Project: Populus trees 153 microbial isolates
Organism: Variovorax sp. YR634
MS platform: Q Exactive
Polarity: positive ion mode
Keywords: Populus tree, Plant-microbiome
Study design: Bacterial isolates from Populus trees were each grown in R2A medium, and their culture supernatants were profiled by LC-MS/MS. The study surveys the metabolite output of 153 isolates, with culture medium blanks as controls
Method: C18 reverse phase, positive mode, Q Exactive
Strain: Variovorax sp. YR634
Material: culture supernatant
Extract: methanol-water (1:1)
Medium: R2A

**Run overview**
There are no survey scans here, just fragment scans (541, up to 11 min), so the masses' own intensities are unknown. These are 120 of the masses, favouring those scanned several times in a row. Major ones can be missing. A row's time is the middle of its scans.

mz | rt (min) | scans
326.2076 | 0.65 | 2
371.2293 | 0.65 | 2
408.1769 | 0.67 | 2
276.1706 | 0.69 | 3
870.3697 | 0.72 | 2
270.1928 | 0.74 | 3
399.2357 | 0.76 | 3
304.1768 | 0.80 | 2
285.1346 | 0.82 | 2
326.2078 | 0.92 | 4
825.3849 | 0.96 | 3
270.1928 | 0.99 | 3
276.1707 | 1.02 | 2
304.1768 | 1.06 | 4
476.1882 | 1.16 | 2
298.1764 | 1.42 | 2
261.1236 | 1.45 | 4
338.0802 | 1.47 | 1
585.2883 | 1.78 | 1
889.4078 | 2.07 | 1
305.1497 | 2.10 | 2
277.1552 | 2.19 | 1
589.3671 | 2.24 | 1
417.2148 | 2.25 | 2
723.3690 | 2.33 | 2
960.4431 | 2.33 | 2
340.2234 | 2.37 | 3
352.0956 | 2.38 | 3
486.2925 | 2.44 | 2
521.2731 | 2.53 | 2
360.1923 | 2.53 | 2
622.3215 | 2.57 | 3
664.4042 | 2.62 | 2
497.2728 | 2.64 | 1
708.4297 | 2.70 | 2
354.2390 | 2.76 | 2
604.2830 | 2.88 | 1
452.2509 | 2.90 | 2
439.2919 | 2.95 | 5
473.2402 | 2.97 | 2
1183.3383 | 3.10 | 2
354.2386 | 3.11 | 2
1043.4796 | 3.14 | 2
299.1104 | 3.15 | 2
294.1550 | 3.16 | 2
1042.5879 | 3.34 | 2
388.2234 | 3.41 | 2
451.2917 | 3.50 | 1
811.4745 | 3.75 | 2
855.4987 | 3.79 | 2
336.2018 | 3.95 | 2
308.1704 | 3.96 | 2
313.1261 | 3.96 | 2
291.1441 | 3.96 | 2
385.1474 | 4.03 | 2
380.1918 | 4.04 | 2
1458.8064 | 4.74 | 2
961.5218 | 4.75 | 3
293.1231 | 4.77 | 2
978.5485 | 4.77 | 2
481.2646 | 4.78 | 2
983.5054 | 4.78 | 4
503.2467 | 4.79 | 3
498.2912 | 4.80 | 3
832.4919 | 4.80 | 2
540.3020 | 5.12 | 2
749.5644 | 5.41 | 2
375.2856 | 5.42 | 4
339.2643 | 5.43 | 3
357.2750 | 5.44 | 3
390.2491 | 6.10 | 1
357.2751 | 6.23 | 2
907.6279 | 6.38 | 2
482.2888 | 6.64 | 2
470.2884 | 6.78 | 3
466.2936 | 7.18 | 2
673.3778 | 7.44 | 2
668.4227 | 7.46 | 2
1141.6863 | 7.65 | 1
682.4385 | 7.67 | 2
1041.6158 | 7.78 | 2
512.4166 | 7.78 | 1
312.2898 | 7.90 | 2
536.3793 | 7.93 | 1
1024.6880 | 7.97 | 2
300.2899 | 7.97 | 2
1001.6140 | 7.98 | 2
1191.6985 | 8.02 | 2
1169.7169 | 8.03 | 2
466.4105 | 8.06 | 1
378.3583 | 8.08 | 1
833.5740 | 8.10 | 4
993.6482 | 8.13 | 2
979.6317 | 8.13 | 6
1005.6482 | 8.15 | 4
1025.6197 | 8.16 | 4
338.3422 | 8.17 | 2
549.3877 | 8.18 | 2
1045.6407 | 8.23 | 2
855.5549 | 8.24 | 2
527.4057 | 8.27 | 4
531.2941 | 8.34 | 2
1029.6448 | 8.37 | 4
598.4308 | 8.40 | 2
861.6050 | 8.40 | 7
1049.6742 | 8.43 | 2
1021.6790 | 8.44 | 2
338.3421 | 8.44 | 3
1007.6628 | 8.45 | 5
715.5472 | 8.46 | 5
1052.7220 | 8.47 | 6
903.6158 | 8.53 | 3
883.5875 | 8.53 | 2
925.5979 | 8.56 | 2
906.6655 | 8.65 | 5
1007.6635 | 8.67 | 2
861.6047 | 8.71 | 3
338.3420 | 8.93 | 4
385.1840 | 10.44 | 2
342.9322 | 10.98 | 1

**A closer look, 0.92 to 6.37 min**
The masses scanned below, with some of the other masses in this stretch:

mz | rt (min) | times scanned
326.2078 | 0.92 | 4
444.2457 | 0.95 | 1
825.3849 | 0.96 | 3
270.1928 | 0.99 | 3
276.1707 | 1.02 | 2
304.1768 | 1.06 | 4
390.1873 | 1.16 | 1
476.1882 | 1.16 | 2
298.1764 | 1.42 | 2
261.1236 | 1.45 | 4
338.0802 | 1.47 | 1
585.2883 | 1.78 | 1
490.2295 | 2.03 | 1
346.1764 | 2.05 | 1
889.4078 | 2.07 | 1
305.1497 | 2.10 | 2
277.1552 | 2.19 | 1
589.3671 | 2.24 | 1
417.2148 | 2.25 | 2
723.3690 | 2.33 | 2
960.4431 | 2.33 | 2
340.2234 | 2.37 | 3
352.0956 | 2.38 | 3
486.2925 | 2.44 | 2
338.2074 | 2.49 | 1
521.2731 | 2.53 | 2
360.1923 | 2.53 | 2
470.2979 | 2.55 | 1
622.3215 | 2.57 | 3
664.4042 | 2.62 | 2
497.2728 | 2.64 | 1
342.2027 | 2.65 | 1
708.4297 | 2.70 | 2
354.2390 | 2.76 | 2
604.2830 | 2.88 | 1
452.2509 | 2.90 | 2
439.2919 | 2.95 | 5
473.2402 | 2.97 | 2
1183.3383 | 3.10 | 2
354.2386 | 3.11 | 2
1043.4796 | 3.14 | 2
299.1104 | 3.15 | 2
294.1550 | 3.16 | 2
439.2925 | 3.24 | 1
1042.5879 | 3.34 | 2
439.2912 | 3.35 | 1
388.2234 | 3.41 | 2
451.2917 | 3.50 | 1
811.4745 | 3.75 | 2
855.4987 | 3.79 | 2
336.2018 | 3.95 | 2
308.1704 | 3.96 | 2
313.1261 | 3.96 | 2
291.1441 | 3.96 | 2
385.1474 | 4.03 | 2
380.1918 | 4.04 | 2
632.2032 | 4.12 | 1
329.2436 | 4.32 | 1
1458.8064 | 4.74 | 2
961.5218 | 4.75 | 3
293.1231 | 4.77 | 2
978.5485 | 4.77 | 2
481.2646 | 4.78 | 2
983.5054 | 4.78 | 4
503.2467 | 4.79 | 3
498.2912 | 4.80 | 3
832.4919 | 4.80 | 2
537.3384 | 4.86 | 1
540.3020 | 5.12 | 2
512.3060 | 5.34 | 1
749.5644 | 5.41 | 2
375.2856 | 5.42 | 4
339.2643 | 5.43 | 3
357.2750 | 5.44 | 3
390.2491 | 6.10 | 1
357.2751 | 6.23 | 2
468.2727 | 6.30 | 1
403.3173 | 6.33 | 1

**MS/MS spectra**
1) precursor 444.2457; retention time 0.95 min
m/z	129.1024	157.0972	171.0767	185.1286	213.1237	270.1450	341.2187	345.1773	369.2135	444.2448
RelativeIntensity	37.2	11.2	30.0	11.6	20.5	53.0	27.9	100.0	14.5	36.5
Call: Likely formula C19H33N5O7 ([M+H]+, ion C19H34N5O7+). Confidence 0.90.
Fragment ions:
  129.1024 = C6H13N2O+
  157.0972 = C7H13N2O2+
  171.0767 = C7H11N2O3+
  185.1286 = C9H17N2O2+
  213.1237 = C10H17N2O3+
  270.1450 = C12H20N3O4+
  341.2187 = C16H29N4O4+
  345.1773 = C14H25N4O6+
  369.2135 = C17H29N4O5+
  444.2448 = C19H34N5O7+ (precursor)

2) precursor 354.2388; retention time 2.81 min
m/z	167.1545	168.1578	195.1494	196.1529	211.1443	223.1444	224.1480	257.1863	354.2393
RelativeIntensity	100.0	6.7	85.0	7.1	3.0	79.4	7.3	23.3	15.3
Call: Likely formula C18H31N3O4 ([M+H]+, ion C18H32N3O4+). Confidence 0.92. Likely class: Carboxylic acids and derivatives.
Fragment ions:
  167.1545 = C10H19N2+
  195.1494 = C11H19N2O+
  223.1444 = C12H19N2O2+
  257.1863 = C13H25N2O3+
  354.2393 = C18H32N3O4+ (precursor)

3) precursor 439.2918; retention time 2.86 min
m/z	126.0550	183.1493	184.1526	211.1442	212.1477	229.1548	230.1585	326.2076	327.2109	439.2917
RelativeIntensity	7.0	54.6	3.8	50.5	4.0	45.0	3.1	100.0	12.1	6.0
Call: Likely formula C22H38N4O5 ([M+H]+, ion C22H39N4O5+). Confidence 1.00. Likely class: Polypeptides.
Fragment ions:
  126.0550 = C6H8NO2+
  183.1493 = C10H19N2O+
  211.1442 = C11H19N2O2+
  229.1548 = C11H21N2O3+
  326.2076 = C16H28N3O4+
  439.2917 = C22H39N4O5+ (precursor)
Possible structures for C22H38N4O5 [M+H]+ (probability):
  CC(C)CC(N)C(=O)N1CCCC1C(=O)N1CCCC1C(=O)NC(CC(C)C)C(=O)O 0.09
  CCC(C)C(N)C(=O)N1CCCC1C(=O)N1CCCC1C(=O)NC(CC(C)C)C(=O)O (in silico) 0.07
  CCC(C)C(NC(=O)C1CCCN1C(=O)C1CCCN1C(=O)C(N)CC(C)C)C(=O)O (in silico) 0.04
  CCC(C)C(N)C(=O)N1CCCC1C(=O)N1CCCC1C(=O)NC(C(=O)O)C(C)CC (in silico) 0.04
  something else 0.76

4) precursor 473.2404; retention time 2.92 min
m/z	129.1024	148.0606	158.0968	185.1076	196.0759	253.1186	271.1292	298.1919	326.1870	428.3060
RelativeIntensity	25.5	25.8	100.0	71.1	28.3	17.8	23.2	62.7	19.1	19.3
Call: Likely formula C24H32N4O6 ([M+H]+, ion C24H33N4O6+). Confidence 0.96.
Fragment ions:
  129.1024 = C6H13N2O+
  148.0606 = C5H10NO4+
  158.0968 = C11H12N+
  185.1076 = C12H13N2+
  196.0759 = C13H10NO+
  253.1186 = C12H17N2O4+
  271.1292 = C12H19N2O5+
  298.1919 = C18H24N3O+
  326.1870 = C19H24N3O2+

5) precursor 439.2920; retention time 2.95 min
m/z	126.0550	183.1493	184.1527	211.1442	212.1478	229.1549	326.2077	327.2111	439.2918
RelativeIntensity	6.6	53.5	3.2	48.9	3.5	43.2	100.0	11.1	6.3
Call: Likely formula C22H38N4O5 ([M+H]+, ion C22H39N4O5+). Confidence 1.00. Likely class: Polypeptides.
Fragment ions:
  126.0550 = C6H8NO2+
  183.1493 = C10H19N2O+
  211.1442 = C11H19N2O2+
  229.1549 = C11H21N2O3+
  326.2077 = C16H28N3O4+
  439.2918 = C22H39N4O5+ (precursor)
Possible structures for C22H38N4O5 [M+H]+ (probability):
  CC(C)CC(N)C(=O)N1CCCC1C(=O)N1CCCC1C(=O)NC(CC(C)C)C(=O)O 0.09
  CCC(C)C(N)C(=O)N1CCCC1C(=O)N1CCCC1C(=O)NC(CC(C)C)C(=O)O (in silico) 0.07
  CCC(C)C(NC(=O)C1CCCN1C(=O)C1CCCN1C(=O)C(N)CC(C)C)C(=O)O (in silico) 0.04
  CCC(C)C(N)C(=O)N1CCCC1C(=O)N1CCCC1C(=O)NC(C(=O)O)C(C)CC (in silico) 0.04
  something else 0.76

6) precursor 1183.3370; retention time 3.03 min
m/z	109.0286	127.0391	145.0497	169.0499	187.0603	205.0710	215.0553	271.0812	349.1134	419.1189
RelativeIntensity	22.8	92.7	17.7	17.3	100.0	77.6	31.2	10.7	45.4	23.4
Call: By mass alone: 169.0499 C8H9O4+, 145.0497 C6H9O4+, 127.0391 C6H7O3+, 109.0286 C6H5O2+.

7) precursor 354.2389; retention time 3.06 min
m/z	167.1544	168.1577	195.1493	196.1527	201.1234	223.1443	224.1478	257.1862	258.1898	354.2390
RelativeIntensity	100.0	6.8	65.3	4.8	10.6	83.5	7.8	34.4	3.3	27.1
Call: Likely formula C18H31N3O4 ([M+H]+, ion C18H32N3O4+). Confidence 0.92.
Fragment ions:
  167.1544 = C10H19N2+
  195.1493 = C11H19N2O+
  201.1234 = C9H17N2O3+
  223.1443 = C12H19N2O2+
  257.1862 = C13H25N2O3+
  354.2390 = C18H32N3O4+ (precursor)

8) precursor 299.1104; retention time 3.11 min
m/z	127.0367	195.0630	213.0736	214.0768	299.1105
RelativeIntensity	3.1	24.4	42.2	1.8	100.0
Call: [M+Na]+ of C12H20O7, probably 3R-[3R-(3R-Hydroxybutyryloxy)-butyryloxy)buteric acid, CC(O)CC(=O)OC(C)CC(=O)OC(C)CC(=O)O. Confidence 0.71.
Fragment ions:
  127.0367 = C4H8NaO3+
  195.0630 = C8H12NaO4+
  213.0736 = C8H14NaO5+
  299.1105 = C12H20NaO7+ (precursor)
Possible structures for C12H20O7 [M+Na]+ (probability):
  3R-[3R-(3R-Hydroxybutyryloxy)-butyryloxy)buteric acid, CC(O)CC(=O)OC(C)CC(=O)OC(C)CC(=O)O 0.71
  something else 0.29

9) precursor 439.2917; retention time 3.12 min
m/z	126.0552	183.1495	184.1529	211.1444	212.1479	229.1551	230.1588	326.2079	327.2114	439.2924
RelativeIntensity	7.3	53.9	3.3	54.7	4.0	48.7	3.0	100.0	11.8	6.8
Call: Likely formula C22H38N4O5 ([M+H]+, ion C22H39N4O5+). Confidence 1.00.
Fragment ions:
  126.0552 = C6H8NO2+
  183.1495 = C10H19N2O+
  211.1444 = C11H19N2O2+
  229.1551 = C11H21N2O3+
  326.2079 = C16H28N3O4+
  439.2924 = C22H39N4O5+ (precursor)
Possible structures for C22H38N4O5 [M+H]+ (probability):
  CC(C)CC(N)C(=O)N1CCCC1C(=O)N1CCCC1C(=O)NC(CC(C)C)C(=O)O 0.09
  CCC(C)C(N)C(=O)N1CCCC1C(=O)N1CCCC1C(=O)NC(CC(C)C)C(=O)O (in silico) 0.07
  CCC(C)C(NC(=O)C1CCCN1C(=O)C1CCCN1C(=O)C(N)CC(C)C)C(=O)O (in silico) 0.04
  CCC(C)C(N)C(=O)N1CCCC1C(=O)N1CCCC1C(=O)NC(C(=O)O)C(C)CC (in silico) 0.04
  something else 0.76

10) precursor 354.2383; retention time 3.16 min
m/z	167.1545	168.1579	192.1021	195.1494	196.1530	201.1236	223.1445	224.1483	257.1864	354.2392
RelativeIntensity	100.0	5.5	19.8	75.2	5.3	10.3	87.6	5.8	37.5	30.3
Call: Likely formula C18H31N3O4 ([M+H]+, ion C18H32N3O4+). Confidence 0.92. Likely class: Carboxylic acids and derivatives.
Fragment ions:
  167.1545 = C10H19N2+
  192.1021 = C11H14NO2+
  195.1494 = C11H19N2O+
  201.1236 = C9H17N2O3+
  223.1445 = C12H19N2O2+
  257.1864 = C13H25N2O3+
  354.2392 = C18H32N3O4+ (precursor)

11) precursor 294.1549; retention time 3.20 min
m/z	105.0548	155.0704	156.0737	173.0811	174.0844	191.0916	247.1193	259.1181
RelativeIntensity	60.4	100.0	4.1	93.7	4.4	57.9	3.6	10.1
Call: Appears at about the same time as scan 8, and together they fit one molecule, C12H20O7, as [M+Na]+ there and [M+NH4]+ here. That would make the ion C12H24NO7+.
Fragment ions:
  105.0548 = C4H9O3+
  155.0704 = C8H11O3+
  173.0811 = C8H13O4+
  191.0916 = C8H15O5+
  259.1181 = C12H19O6+
Possible structures for C12H20O7 [M+NH4]+ (probability):
  3R-[3R-(3R-Hydroxybutyryloxy)-butyryloxy)buteric acid, CC(O)CC(=O)OC(C)CC(=O)OC(C)CC(=O)O 0.43
  2-[3-(4-hydroxybutanoyloxy)butanoyloxy]butanoic acid, CCC(OC(=O)CC(C)OC(=O)CCCO)C(=O)O 0.05
  something else 0.52

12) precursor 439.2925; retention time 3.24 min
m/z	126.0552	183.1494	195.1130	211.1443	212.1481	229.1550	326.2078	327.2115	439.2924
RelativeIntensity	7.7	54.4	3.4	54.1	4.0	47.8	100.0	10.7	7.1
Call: Likely formula C22H38N4O5 ([M+H]+, ion C22H39N4O5+). Confidence 1.00. Likely class: Polypeptides.
Fragment ions:
  126.0552 = C6H8NO2+
  183.1494 = C10H19N2O+
  211.1443 = C11H19N2O2+
  229.1550 = C11H21N2O3+
  326.2078 = C16H28N3O4+
  439.2924 = C22H39N4O5+ (precursor)
Possible structures for C22H38N4O5 [M+H]+ (probability):
  CC(C)CC(N)C(=O)N1CCCC1C(=O)N1CCCC1C(=O)NC(CC(C)C)C(=O)O 0.09
  CCC(C)C(N)C(=O)N1CCCC1C(=O)N1CCCC1C(=O)NC(CC(C)C)C(=O)O (in silico) 0.07
  CCC(C)C(NC(=O)C1CCCN1C(=O)C1CCCN1C(=O)C(N)CC(C)C)C(=O)O (in silico) 0.04
  CCC(C)C(N)C(=O)N1CCCC1C(=O)N1CCCC1C(=O)NC(C(=O)O)C(C)CC (in silico) 0.04
  something else 0.76

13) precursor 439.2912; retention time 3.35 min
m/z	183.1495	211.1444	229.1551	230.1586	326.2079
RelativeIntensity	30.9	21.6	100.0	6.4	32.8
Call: Likely formula C22H38N4O5 ([M+H]+, ion C22H39N4O5+). Confidence 0.98. Likely class: Polypeptides.
Fragment ions:
  183.1495 = C10H19N2O+
  211.1444 = C11H19N2O2+
  229.1551 = C11H21N2O3+
  326.2079 = C16H28N3O4+
Possible structures for C22H38N4O5 [M+H]+ (probability):
  CC(C)CC(N)C(=O)N1CCCC1C(=O)N1CCCC1C(=O)NC(CC(C)C)C(=O)O 0.09
  CCC(C)C(N)C(=O)N1CCCC1C(=O)N1CCCC1C(=O)NC(CC(C)C)C(=O)O (in silico) 0.07
  CCC(C)C(NC(=O)C1CCCN1C(=O)C1CCCN1C(=O)C(N)CC(C)C)C(=O)O (in silico) 0.04
  CCC(C)C(N)C(=O)N1CCCC1C(=O)N1CCCC1C(=O)NC(C(=O)O)C(C)CC (in silico) 0.04
  something else 0.76

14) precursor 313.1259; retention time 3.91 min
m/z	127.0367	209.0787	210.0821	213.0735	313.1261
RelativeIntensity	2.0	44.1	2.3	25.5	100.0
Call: [M+Na]+ of C13H22O7; best candidate, uncertain: COC(=O)CC(C)OC(=O)CC(C)OC(=O)CC(C)O. Confidence 0.61.
Fragment ions:
  127.0367 = C4H8NaO3+
  209.0787 = C9H14NaO4+
  213.0735 = C8H14NaO5+
  313.1261 = C13H22NaO7+ (precursor)
Possible structures for C13H22O7 [M+Na]+ (probability):
  COC(=O)CC(C)OC(=O)CC(C)OC(=O)CC(C)O 0.61
  something else 0.39

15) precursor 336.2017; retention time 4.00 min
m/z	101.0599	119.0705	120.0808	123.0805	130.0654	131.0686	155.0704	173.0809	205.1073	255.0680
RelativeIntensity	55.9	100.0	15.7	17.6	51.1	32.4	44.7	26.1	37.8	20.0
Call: Composition C15H30NO7+; not identified further. Confidence 0.98.
Fragment ions:
  101.0599 = C5H9O2+
  119.0705 = C5H11O3+
  123.0805 = C8H11O+
  155.0704 = C8H11O3+
  173.0809 = C8H13O4+
  205.1073 = C9H17O5+

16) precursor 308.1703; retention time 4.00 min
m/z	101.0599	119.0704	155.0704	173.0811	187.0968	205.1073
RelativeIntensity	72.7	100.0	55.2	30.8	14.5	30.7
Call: Appears at about the same time as scan 14, and the two masses fit one molecule, C13H22O7, as [M+Na]+ there and [M+NH4]+ here. The ion is then C13H26NO7+.
Fragment ions:
  101.0599 = C5H9O2+
  119.0704 = C5H11O3+
  155.0704 = C8H11O3+
  173.0811 = C8H13O4+
  187.0968 = C9H15O4+
  205.1073 = C9H17O5+
Possible structures for C13H22O7 [M+NH4]+ (probability):
  COC(=O)CC(C)OC(=O)CC(C)OC(=O)CC(C)O 0.51
  something else 0.49

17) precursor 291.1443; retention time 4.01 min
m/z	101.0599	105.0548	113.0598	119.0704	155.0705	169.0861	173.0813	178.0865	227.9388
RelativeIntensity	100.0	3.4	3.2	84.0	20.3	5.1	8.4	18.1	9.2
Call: Elutes with scan 14, and the two masses fit one molecule, C13H22O7, as [M+Na]+ there and [M+H]+ here. The ion is then C13H23O7+.
Fragment ions:
  101.0599 = C5H9O2+
  119.0704 = C5H11O3+
  155.0705 = C8H11O3+
  169.0861 = C9H13O3+
  173.0813 = C8H13O4+
Possible structures for C13H22O7 [M+H]+ (probability):
  COC(=O)CC(C)OC(=O)CC(C)OC(=O)CC(C)O 0.31
  something else 0.69

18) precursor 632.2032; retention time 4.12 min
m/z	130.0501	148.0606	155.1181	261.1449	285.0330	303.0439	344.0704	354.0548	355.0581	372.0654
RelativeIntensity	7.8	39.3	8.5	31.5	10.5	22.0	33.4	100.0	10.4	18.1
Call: By mass alone: 155.1181 C8H15N2O+, 148.0606 C5H10NO4+, 130.0501 C5H8NO3+.

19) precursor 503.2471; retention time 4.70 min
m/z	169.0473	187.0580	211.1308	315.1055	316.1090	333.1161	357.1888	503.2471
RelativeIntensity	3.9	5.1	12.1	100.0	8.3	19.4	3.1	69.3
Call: Likely formula C22H40O11 ([M+Na]+, ion C22H40NaO11+). Confidence 1.00. Likely class: Fatty Acyls.
Fragment ions:
  187.0580 = C6H12NaO5+
  211.1308 = C10H20NaO3+
  315.1055 = C12H20NaO8+
  333.1161 = C12H22NaO9+
  503.2471 = C22H40NaO11+ (precursor)
Possible structures for C22H40O11 [M+Na]+ (probability):
  CCCCCCCC(CC(=O)O)OC1OC(C)C(O)C(OC2OC(C)C(O)C(O)C2O)C1O 0.13
  CCCCCCCC(CC(=O)O)OC1OC(C)C(O)C(O)C1OC1OC(C)C(O)C(O)C1O 0.12
  something else 0.75

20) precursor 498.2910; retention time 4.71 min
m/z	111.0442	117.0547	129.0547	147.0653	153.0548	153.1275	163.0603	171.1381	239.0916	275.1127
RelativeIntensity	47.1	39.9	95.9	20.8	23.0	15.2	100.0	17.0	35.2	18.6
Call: Appears at about the same time as scan 19, and together they fit one molecule, C22H40O11, as [M+Na]+ there and [M+NH4]+ here. Tentatively CCCCCCCC(CC(=O)O)OC1OC(C)C(O)C(O)C1OC1OC(C)C(O)C(O)C1O or a related isomer (C22H40O11, [M+NH4]+). Confidence 0.51.
Fragment ions:
  111.0442 = C6H7O2+
  117.0547 = C5H9O3+
  129.0547 = C6H9O3+
  147.0653 = C6H11O4+
  153.0548 = C8H9O3+
  153.1275 = C10H17O+
  163.0603 = C6H11O5+
  171.1381 = C10H19O2+
  239.0916 = C12H15O5+
Possible structures for C22H40O11 [M+NH4]+ (probability):
  CCCCCCCC(CC(=O)O)OC1OC(C)C(O)C(O)C1OC1OC(C)C(O)C(O)C1O 0.27
  something else 0.73

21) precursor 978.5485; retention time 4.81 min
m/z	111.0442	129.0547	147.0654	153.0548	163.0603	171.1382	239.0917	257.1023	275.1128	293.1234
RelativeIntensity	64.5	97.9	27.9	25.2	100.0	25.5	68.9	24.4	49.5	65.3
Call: Elutes with scan 20, and the two masses fit one molecule, C22H40O11, as [M+NH4]+ there and [2M+NH4]+ here. The ion is then C44H84NO22+.
Fragment ions:
  111.0442 = C6H7O2+
  129.0547 = C6H9O3+
  147.0654 = C6H11O4+
  153.0548 = C8H9O3+
  163.0603 = C6H11O5+
  171.1382 = C10H19O2+
  239.0917 = C12H15O5+
  257.1023 = C12H17O6+
  275.1128 = C12H19O7+
  293.1234 = C12H21O8+

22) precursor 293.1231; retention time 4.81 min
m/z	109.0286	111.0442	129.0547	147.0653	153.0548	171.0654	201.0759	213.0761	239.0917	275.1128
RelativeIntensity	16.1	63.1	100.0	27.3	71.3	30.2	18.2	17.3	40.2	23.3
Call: Composition C12H21O8+; not identified further. Confidence 0.97.
Fragment ions:
  109.0286 = C6H5O2+
  111.0442 = C6H7O2+
  129.0547 = C6H9O3+
  147.0653 = C6H11O4+
  153.0548 = C8H9O3+
  171.0654 = C8H11O4+
  201.0759 = C9H13O5+
  213.0761 = C10H13O5+
  239.0917 = C12H15O5+
  275.1128 = C12H19O7+

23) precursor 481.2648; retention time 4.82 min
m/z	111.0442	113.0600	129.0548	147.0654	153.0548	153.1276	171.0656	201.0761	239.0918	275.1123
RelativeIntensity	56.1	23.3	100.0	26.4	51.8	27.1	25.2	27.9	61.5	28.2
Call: Appears at about the same time as scan 20, and the two masses fit one molecule, C22H40O11, as [M+NH4]+ there and [M+H]+ here. That would make the ion C22H41O11+.
Fragment ions:
  111.0442 = C6H7O2+
  113.0600 = C6H9O2+
  129.0548 = C6H9O3+
  147.0654 = C6H11O4+
  153.0548 = C8H9O3+
  153.1276 = C10H17O+
  171.0656 = C8H11O4+
  201.0761 = C9H13O5+
  239.0918 = C12H15O5+
  275.1123 = C12H19O7+
Possible structures for C22H40O11 [M+H]+ (probability):
  CCCCCCCC(CC(=O)O)OC1OC(C)C(O)C(O)C1OC1OC(C)C(O)C(O)C1O 0.16
  something else 0.84

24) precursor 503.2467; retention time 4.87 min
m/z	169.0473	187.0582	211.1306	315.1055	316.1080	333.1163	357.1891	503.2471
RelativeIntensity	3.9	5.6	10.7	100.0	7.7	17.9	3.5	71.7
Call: Comes out with scan 20, and together they fit one molecule, C22H40O11, as [M+NH4]+ there and [M+Na]+ here. That would make the ion C22H40NaO11+.
Fragment ions:
  187.0582 = C6H12NaO5+
  211.1306 = C10H20NaO3+
  315.1055 = C12H20NaO8+
  333.1163 = C12H22NaO9+
  503.2471 = C22H40NaO11+ (precursor)
Possible structures for C22H40O11 [M+Na]+ (probability):
  CCCCCCCC(CC(=O)O)OC1OC(C)C(O)C(OC2OC(C)C(O)C(O)C2O)C1O 0.13
  CCCCCCCC(CC(=O)O)OC1OC(C)C(O)C(O)C1OC1OC(C)C(O)C(O)C1O 0.12
  something else 0.75

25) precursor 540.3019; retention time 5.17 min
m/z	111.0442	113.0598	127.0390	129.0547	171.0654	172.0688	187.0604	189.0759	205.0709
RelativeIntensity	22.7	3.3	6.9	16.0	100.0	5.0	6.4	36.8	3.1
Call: Likely formula C24H42O12 ([M+NH4]+, ion C24H46NO12+). Confidence 0.99.
Fragment ions:
  111.0442 = C6H7O2+
  127.0390 = C6H7O3+
  129.0547 = C6H9O3+
  171.0654 = C8H11O4+
  187.0604 = C8H11O5+
  189.0759 = C8H13O5+

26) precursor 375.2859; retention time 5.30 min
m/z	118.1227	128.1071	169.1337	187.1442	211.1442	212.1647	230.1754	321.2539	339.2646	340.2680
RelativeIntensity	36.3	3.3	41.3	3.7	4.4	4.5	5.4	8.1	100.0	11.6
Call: Likely formula C19H38N2O5 ([M+H]+, ion C19H39N2O5+). Confidence 0.97. Likely class: Carboxylic acids and derivatives.
Fragment ions:
  118.1227 = C6H16NO+
  169.1337 = C9H17N2O+
  212.1647 = C12H22NO2+
  230.1754 = C12H24NO3+
  321.2539 = C19H33N2O2+
  339.2646 = C19H35N2O3+
Possible structures for C19H38N2O5 [M+H]+ (probability):
  CCCCCCCC(O)CC(=O)NC(CO)C(=O)NC(CO)CC(C)C 0.44
  something else 0.56

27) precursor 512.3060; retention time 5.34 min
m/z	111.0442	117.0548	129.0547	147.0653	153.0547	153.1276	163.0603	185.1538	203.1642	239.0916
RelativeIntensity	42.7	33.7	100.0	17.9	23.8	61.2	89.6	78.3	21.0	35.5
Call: Likely formula C23H42O11 ([M+NH4]+, ion C23H46NO11+). Confidence 1.00. Likely class: Fatty Acyls.
Fragment ions:
  111.0442 = C6H7O2+
  117.0548 = C5H9O3+
  129.0547 = C6H9O3+
  147.0653 = C6H11O4+
  153.0547 = C8H9O3+
  153.1276 = C10H17O+
  163.0603 = C6H11O5+
  185.1538 = C11H21O2+
  203.1642 = C11H23O3+
  239.0916 = C12H15O5+

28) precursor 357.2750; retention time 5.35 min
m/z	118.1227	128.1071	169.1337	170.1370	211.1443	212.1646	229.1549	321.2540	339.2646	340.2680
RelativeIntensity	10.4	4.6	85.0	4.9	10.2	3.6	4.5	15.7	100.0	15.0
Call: Likely formula C19H36N2O4 ([M+H]+, ion C19H37N2O4+). Confidence 0.88. Likely class: Carboxylic acids and derivatives.
Fragment ions:
  118.1227 = C6H16NO+
  128.1071 = C7H14NO+
  169.1337 = C9H17N2O+
  211.1443 = C11H19N2O2+
  229.1549 = C11H21N2O3+
  321.2540 = C19H33N2O2+
  339.2646 = C19H35N2O3+

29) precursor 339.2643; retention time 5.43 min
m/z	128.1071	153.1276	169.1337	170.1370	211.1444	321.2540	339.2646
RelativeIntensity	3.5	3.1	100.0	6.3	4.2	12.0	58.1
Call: Appears at about the same time as scan 26, and together they fit one molecule, C19H38N2O5, as [M+H]+ there and [M+H-2H2O]+ here. So this ion is probably C19H35N2O3+.
Fragment ions:
  169.1337 = C9H17N2O+
  211.1444 = C11H19N2O2+
  321.2540 = C19H33N2O2+
  339.2646 = C19H35N2O3+ (precursor)

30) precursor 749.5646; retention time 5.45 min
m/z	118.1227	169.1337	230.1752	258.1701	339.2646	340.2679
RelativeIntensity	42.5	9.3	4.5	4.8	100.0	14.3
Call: Appears at about the same time as scan 26, and together they fit one molecule, C19H38N2O5, as [M+H]+ there and [2M+H]+ here. That would make the ion C38H77N4O10+.
Fragment ions:
  118.1227 = C6H16NO+
  169.1337 = C9H17N2O+
  230.1752 = C12H24NO3+
  258.1701 = C13H24NO4+
  339.2646 = C19H35N2O3+

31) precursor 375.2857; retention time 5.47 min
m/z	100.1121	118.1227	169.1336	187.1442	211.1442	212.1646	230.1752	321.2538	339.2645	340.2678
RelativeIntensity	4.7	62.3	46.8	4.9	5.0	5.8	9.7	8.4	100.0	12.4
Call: Likely formula C19H38N2O5 ([M+H]+, ion C19H39N2O5+). Confidence 0.97. Likely class: Carboxylic acids and derivatives.
Fragment ions:
  100.1121 = C6H14N+
  118.1227 = C6H16NO+
  169.1336 = C9H17N2O+
  187.1442 = C9H19N2O2+
  212.1646 = C12H22NO2+
  230.1752 = C12H24NO3+
  321.2538 = C19H33N2O2+
  339.2645 = C19H35N2O3+
Possible structures for C19H38N2O5 [M+H]+ (probability):
  CCCCCCCC(O)CC(=O)NC(CO)C(=O)NC(CO)CC(C)C 0.44
  something else 0.56

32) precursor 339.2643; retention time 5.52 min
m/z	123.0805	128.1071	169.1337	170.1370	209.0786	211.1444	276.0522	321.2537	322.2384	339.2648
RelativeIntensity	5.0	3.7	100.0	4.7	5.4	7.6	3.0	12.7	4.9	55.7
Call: This mass peaks at the same time as that of scan 26, and together they fit one molecule, C19H38N2O5, as [M+H]+ there and [M+H-2H2O]+ here. That would make the ion C19H35N2O3+.
Fragment ions:
  123.0805 = C8H11O+
  169.1337 = C9H17N2O+
  211.1444 = C11H19N2O2+
  321.2537 = C19H33N2O2+
  322.2384 = C19H32NO3+
  339.2648 = C19H35N2O3+ (precursor)

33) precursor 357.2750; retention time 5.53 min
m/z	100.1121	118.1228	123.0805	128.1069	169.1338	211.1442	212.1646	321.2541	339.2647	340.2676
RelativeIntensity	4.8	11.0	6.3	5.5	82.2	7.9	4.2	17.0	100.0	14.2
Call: Likely formula C19H36N2O4 ([M+H]+, ion C19H37N2O4+). Confidence 0.86.
Fragment ions:
  100.1121 = C6H14N+
  118.1228 = C6H16NO+
  123.0805 = C8H11O+
  128.1069 = C7H14NO+
  169.1338 = C9H17N2O+
  211.1442 = C11H19N2O2+
  212.1646 = C12H22NO2+
  321.2541 = C19H33N2O2+
  339.2647 = C19H35N2O3+

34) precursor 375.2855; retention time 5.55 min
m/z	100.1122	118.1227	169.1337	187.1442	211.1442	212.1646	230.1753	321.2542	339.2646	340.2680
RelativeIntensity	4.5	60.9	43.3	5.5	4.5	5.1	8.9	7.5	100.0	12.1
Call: Likely formula C19H38N2O5 ([M+H]+, ion C19H39N2O5+). Confidence 0.97. Likely class: Carboxylic acids and derivatives.
Fragment ions:
  100.1122 = C6H14N+
  118.1227 = C6H16NO+
  169.1337 = C9H17N2O+
  187.1442 = C9H19N2O2+
  212.1646 = C12H22NO2+
  230.1753 = C12H24NO3+
  321.2542 = C19H33N2O2+
  339.2646 = C19H35N2O3+
Possible structures for C19H38N2O5 [M+H]+ (probability):
  CCCCCCCC(O)CC(=O)NC(CO)C(=O)NC(CO)CC(C)C 0.44
  something else 0.56

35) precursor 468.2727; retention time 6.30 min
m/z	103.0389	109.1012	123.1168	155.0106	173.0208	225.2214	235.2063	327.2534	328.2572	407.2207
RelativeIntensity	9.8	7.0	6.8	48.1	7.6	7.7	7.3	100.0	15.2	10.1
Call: Composition C21H43NO8P+; not identified further. Confidence 0.99. Likely class: Glycerophospholipids.
Fragment ions:
  103.0389 = C4H7O3+
  109.1012 = C8H13+
  123.1168 = C9H15+
  155.0106 = C3H8O5P+
  173.0208 = C3H10O6P+
  225.2214 = C15H29O+
  235.2063 = C16H27O+
  327.2534 = C19H35O4+
  407.2207 = C19H36O7P+

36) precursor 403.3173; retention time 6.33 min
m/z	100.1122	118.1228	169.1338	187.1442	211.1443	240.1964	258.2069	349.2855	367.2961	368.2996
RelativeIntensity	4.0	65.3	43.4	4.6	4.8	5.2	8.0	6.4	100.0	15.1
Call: Likely formula C21H42N2O5 ([M+H]+, ion C21H43N2O5+). Confidence 0.98.
Fragment ions:
  100.1122 = C6H14N+
  118.1228 = C6H16NO+
  169.1338 = C9H17N2O+
  187.1442 = C9H19N2O2+
  211.1443 = C11H19N2O2+
  240.1964 = C14H26NO2+
  258.2069 = C14H28NO3+
  349.2855 = C21H37N2O2+
  367.2961 = C21H39N2O3+
Possible structures for C21H42N2O5 [M+H]+ (probability):
  CCCCCCCCCC(O)CC(=O)NC(CO)C(=O)NC(CO)CC(C)C (in silico) 0.15
  something else 0.85

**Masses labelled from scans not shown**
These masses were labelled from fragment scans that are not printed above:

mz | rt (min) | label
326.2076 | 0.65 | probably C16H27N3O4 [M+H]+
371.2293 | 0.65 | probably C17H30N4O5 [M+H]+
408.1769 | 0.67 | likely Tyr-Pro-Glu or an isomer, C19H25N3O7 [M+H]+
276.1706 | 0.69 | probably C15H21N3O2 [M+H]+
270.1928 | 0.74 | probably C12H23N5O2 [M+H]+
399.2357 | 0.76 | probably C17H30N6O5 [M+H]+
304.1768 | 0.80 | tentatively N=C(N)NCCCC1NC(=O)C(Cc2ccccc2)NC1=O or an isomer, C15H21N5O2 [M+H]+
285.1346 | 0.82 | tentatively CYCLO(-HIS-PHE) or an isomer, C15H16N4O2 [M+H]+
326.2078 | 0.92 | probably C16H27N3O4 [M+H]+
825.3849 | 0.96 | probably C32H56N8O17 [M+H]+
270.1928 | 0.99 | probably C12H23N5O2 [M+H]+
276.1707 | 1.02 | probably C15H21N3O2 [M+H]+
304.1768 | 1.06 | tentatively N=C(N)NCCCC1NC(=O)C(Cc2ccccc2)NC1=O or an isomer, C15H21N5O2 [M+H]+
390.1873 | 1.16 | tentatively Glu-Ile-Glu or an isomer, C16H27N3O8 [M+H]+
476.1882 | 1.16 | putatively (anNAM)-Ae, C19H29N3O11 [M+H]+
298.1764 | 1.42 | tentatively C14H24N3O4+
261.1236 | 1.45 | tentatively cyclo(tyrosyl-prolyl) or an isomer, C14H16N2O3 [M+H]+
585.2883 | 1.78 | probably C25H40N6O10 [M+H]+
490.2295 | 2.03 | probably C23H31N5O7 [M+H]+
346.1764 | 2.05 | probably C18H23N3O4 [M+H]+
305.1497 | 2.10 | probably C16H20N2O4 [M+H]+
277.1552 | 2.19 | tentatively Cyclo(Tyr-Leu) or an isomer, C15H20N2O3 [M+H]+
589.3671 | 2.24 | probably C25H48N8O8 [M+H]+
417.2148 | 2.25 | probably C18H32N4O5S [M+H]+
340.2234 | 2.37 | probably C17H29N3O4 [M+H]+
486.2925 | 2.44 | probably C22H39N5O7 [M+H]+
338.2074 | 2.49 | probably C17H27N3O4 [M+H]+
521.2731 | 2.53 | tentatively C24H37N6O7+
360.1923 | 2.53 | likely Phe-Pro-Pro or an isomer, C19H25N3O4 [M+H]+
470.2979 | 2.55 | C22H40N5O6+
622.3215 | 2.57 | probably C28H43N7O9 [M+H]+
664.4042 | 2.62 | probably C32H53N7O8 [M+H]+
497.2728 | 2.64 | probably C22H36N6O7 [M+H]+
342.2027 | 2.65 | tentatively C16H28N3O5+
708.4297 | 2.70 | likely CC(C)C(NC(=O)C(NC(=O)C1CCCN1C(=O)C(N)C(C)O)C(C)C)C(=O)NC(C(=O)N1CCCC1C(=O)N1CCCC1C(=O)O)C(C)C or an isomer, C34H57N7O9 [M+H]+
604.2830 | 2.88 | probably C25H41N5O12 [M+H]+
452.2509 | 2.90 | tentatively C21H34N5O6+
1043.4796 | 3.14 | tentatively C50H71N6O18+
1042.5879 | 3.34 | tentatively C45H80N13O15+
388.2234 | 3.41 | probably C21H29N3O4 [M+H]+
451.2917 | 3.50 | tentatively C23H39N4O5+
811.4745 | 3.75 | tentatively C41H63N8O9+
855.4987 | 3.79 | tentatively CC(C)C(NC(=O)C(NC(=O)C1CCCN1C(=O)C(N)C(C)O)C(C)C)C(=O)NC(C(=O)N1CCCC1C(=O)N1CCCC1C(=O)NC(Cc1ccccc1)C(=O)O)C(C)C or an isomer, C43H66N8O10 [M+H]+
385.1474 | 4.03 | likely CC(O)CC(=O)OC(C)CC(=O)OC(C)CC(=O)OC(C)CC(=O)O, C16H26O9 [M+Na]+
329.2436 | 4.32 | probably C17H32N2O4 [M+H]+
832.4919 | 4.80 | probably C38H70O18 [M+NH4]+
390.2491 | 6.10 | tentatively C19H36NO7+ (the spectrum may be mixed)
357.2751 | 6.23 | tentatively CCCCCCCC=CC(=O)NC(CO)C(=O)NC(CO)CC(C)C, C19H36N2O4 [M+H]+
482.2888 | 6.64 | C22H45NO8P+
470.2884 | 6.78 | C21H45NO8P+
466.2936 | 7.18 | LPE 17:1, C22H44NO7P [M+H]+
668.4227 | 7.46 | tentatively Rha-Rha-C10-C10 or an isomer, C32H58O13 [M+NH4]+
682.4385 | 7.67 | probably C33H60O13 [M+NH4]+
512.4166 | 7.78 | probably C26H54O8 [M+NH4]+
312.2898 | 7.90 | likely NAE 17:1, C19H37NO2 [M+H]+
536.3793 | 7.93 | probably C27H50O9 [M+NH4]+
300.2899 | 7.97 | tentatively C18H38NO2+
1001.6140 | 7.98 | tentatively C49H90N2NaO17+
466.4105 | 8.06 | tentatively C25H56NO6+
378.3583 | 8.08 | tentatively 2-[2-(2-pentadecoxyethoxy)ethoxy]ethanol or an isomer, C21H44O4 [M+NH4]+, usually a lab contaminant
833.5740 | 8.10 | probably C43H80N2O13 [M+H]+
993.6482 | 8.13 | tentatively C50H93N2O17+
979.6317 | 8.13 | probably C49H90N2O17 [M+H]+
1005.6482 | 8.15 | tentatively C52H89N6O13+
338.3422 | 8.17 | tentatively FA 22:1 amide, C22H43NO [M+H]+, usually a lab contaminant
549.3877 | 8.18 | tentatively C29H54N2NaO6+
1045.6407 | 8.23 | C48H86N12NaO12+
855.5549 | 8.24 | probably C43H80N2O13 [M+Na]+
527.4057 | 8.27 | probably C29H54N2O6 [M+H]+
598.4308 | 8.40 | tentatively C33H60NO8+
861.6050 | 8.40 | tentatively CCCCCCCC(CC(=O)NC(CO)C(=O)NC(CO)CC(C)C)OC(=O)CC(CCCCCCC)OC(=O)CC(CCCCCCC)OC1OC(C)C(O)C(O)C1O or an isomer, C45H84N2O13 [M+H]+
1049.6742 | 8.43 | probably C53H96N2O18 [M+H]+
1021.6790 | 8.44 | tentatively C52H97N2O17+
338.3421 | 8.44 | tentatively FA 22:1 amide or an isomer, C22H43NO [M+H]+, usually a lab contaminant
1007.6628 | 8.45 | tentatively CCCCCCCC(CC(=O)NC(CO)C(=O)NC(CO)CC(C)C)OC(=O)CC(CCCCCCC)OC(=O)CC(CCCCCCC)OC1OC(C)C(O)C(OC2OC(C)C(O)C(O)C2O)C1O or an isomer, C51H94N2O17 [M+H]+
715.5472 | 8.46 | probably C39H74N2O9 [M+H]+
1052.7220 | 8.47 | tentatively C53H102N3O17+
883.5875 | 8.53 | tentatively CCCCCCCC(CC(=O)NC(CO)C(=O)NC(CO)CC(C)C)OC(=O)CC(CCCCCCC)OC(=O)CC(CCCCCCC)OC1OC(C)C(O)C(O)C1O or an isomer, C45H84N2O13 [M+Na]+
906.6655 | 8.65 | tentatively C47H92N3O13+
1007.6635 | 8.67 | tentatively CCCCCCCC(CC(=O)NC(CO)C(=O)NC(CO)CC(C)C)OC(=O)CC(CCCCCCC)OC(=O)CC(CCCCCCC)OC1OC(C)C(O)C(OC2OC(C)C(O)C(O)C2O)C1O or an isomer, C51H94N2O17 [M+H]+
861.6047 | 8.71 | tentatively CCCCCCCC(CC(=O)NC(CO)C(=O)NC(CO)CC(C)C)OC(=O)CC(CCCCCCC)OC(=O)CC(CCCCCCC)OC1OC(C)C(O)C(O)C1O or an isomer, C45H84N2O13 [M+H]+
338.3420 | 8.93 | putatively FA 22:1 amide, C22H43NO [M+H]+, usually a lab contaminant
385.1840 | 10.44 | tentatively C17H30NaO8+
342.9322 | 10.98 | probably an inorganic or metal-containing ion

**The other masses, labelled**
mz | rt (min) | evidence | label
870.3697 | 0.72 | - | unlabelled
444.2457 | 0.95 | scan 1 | probably C19H33N5O7 [M+H]+
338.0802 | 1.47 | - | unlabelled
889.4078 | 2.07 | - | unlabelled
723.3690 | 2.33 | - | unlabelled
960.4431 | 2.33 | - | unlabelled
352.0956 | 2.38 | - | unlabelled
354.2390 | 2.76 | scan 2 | probably C18H31N3O4 [M+H]+
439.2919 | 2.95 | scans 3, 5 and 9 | probably C22H38N4O5 [M+H]+
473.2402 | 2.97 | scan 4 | probably C24H32N4O6 [M+H]+
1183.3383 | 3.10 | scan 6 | unlabelled
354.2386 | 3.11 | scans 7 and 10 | probably C18H31N3O4 [M+H]+
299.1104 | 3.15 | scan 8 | likely 3R-[3R-(3R-Hydroxybutyryloxy)-butyryloxy)buteric acid, C12H20O7 [M+Na]+
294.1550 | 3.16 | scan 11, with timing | probably [M+NH4]+ of the molecule that gives 299.1104 (C12H20O7)
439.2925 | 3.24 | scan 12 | probably C22H38N4O5 [M+H]+
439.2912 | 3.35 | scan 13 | probably C22H38N4O5 [M+H]+
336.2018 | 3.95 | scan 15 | C15H30NO7+
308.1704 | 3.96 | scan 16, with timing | probably [M+NH4]+ of the molecule that gives 313.1261 (tentatively COC(=O)CC(C)OC(=O)CC(C)OC(=O)CC(C)O)
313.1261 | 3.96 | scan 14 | tentatively COC(=O)CC(C)OC(=O)CC(C)OC(=O)CC(C)O, C13H22O7 [M+Na]+
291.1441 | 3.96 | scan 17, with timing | probably [M+H]+ of the molecule that gives 313.1261 (tentatively COC(=O)CC(C)OC(=O)CC(C)OC(=O)CC(C)O)
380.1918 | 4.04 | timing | probably [M+NH4]+ of the molecule that gives 385.1474 (C16H26O9)
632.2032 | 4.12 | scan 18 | unlabelled
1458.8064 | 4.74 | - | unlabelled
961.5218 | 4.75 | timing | probably [2M+H]+ of the molecule that gives 498.2912 (C22H40O11)
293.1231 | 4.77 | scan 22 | C12H21O8+
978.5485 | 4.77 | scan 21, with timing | probably [2M+NH4]+ of the molecule that gives 498.2912 (C22H40O11)
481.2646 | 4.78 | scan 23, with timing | probably [M+H]+ of the molecule that gives 498.2912 (C22H40O11)
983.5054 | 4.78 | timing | probably [2M+Na]+ of the molecule that gives 498.2912 (C22H40O11)
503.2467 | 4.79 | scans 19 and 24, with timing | probably [M+Na]+ of the molecule that gives 498.2912 (C22H40O11)
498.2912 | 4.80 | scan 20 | tentatively CCCCCCCC(CC(=O)O)OC1OC(C)C(O)C(O)C1OC1OC(C)C(O)C(O)C1O or an isomer, C22H40O11 [M+NH4]+
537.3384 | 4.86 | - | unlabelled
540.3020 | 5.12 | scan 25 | probably C24H42O12 [M+NH4]+
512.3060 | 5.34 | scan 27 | probably C23H42O11 [M+NH4]+
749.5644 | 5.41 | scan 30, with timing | probably [2M+H]+ of the molecule that gives 375.2856 (C19H38N2O5)
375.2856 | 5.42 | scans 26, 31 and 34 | probably C19H38N2O5 [M+H]+
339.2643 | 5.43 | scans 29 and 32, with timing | probably [M+H-2H2O]+ of the molecule that gives 375.2856 (C19H38N2O5)
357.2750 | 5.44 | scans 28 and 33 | probably C19H36N2O4 [M+H]+
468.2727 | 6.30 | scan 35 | C21H43NO8P+
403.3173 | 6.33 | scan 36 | probably C21H42N2O5 [M+H]+
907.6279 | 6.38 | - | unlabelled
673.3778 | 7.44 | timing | probably [M+Na]+ of the molecule that gives 668.4227 (tentatively Rha-Rha-C10-C10 or an isomer)
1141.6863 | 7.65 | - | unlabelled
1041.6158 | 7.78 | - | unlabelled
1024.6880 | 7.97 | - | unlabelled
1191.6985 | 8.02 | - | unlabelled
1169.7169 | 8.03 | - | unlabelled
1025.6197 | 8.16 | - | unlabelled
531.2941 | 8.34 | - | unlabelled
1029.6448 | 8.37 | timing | probably [M+Na]+ of the molecule that gives 1007.6628 (C51H94N2O17)
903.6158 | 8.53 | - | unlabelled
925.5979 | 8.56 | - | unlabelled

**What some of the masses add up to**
- At 3.15 min, 2 masses probably come from one molecule, likely 3R-[3R-(3R-Hydroxybutyryloxy)-butyryloxy)buteric acid (C12H20O7): 299.1104 [M+Na]+ and 294.1550 [M+NH4]+.
- At 3.96 min, 3 masses probably come from one molecule, tentatively COC(=O)CC(C)OC(=O)CC(C)OC(=O)CC(C)O (C13H22O7): 313.1261 [M+Na]+, 291.1441 [M+H]+ and 308.1704 [M+NH4]+.
- At 4.03 min, 2 masses probably come from one molecule, likely CC(O)CC(=O)OC(C)CC(=O)OC(C)CC(=O)OC(C)CC(=O)O (C16H26O9): 385.1474 [M+Na]+ and 380.1918 [M+NH4]+.
- At 4.80 min, 6 masses probably come from one molecule, tentatively CCCCCCCC(CC(=O)O)OC1OC(C)C(O)C(O)C1OC1OC(C)C(O)C(O)C1O or an isomer (C22H40O11): 498.2912 [M+NH4]+, 481.2646 [M+H]+, 503.2467 [M+Na]+, 961.5218 [2M+H]+, 983.5054 [2M+Na]+ and 978.5485 [2M+NH4]+.
- At 5.42 min, 3 masses probably come from one molecule, C19H38N2O5: 375.2856 [M+H]+, 339.2643 [M+H-2H2O]+ and 749.5644 [2M+H]+.
- At 7.46 min, 2 masses probably come from one molecule, tentatively Rha-Rha-C10-C10 or an isomer (C32H58O13): 668.4227 [M+NH4]+ and 673.3778 [M+Na]+.
- At 8.45 min, 2 masses probably come from one molecule, tentatively CCCCCCCC(CC(=O)NC(CO)C(=O)NC(CO)CC(C)C)OC(=O)CC(CCCCCCC)OC(=O)CC(CCCCCCC)OC1OC(C)C(O)C(OC2OC(C)C(O)C(O)C2O)C1O or an isomer (C51H94N2O17): 1007.6628 [M+H]+ and 1029.6448 [M+Na]+.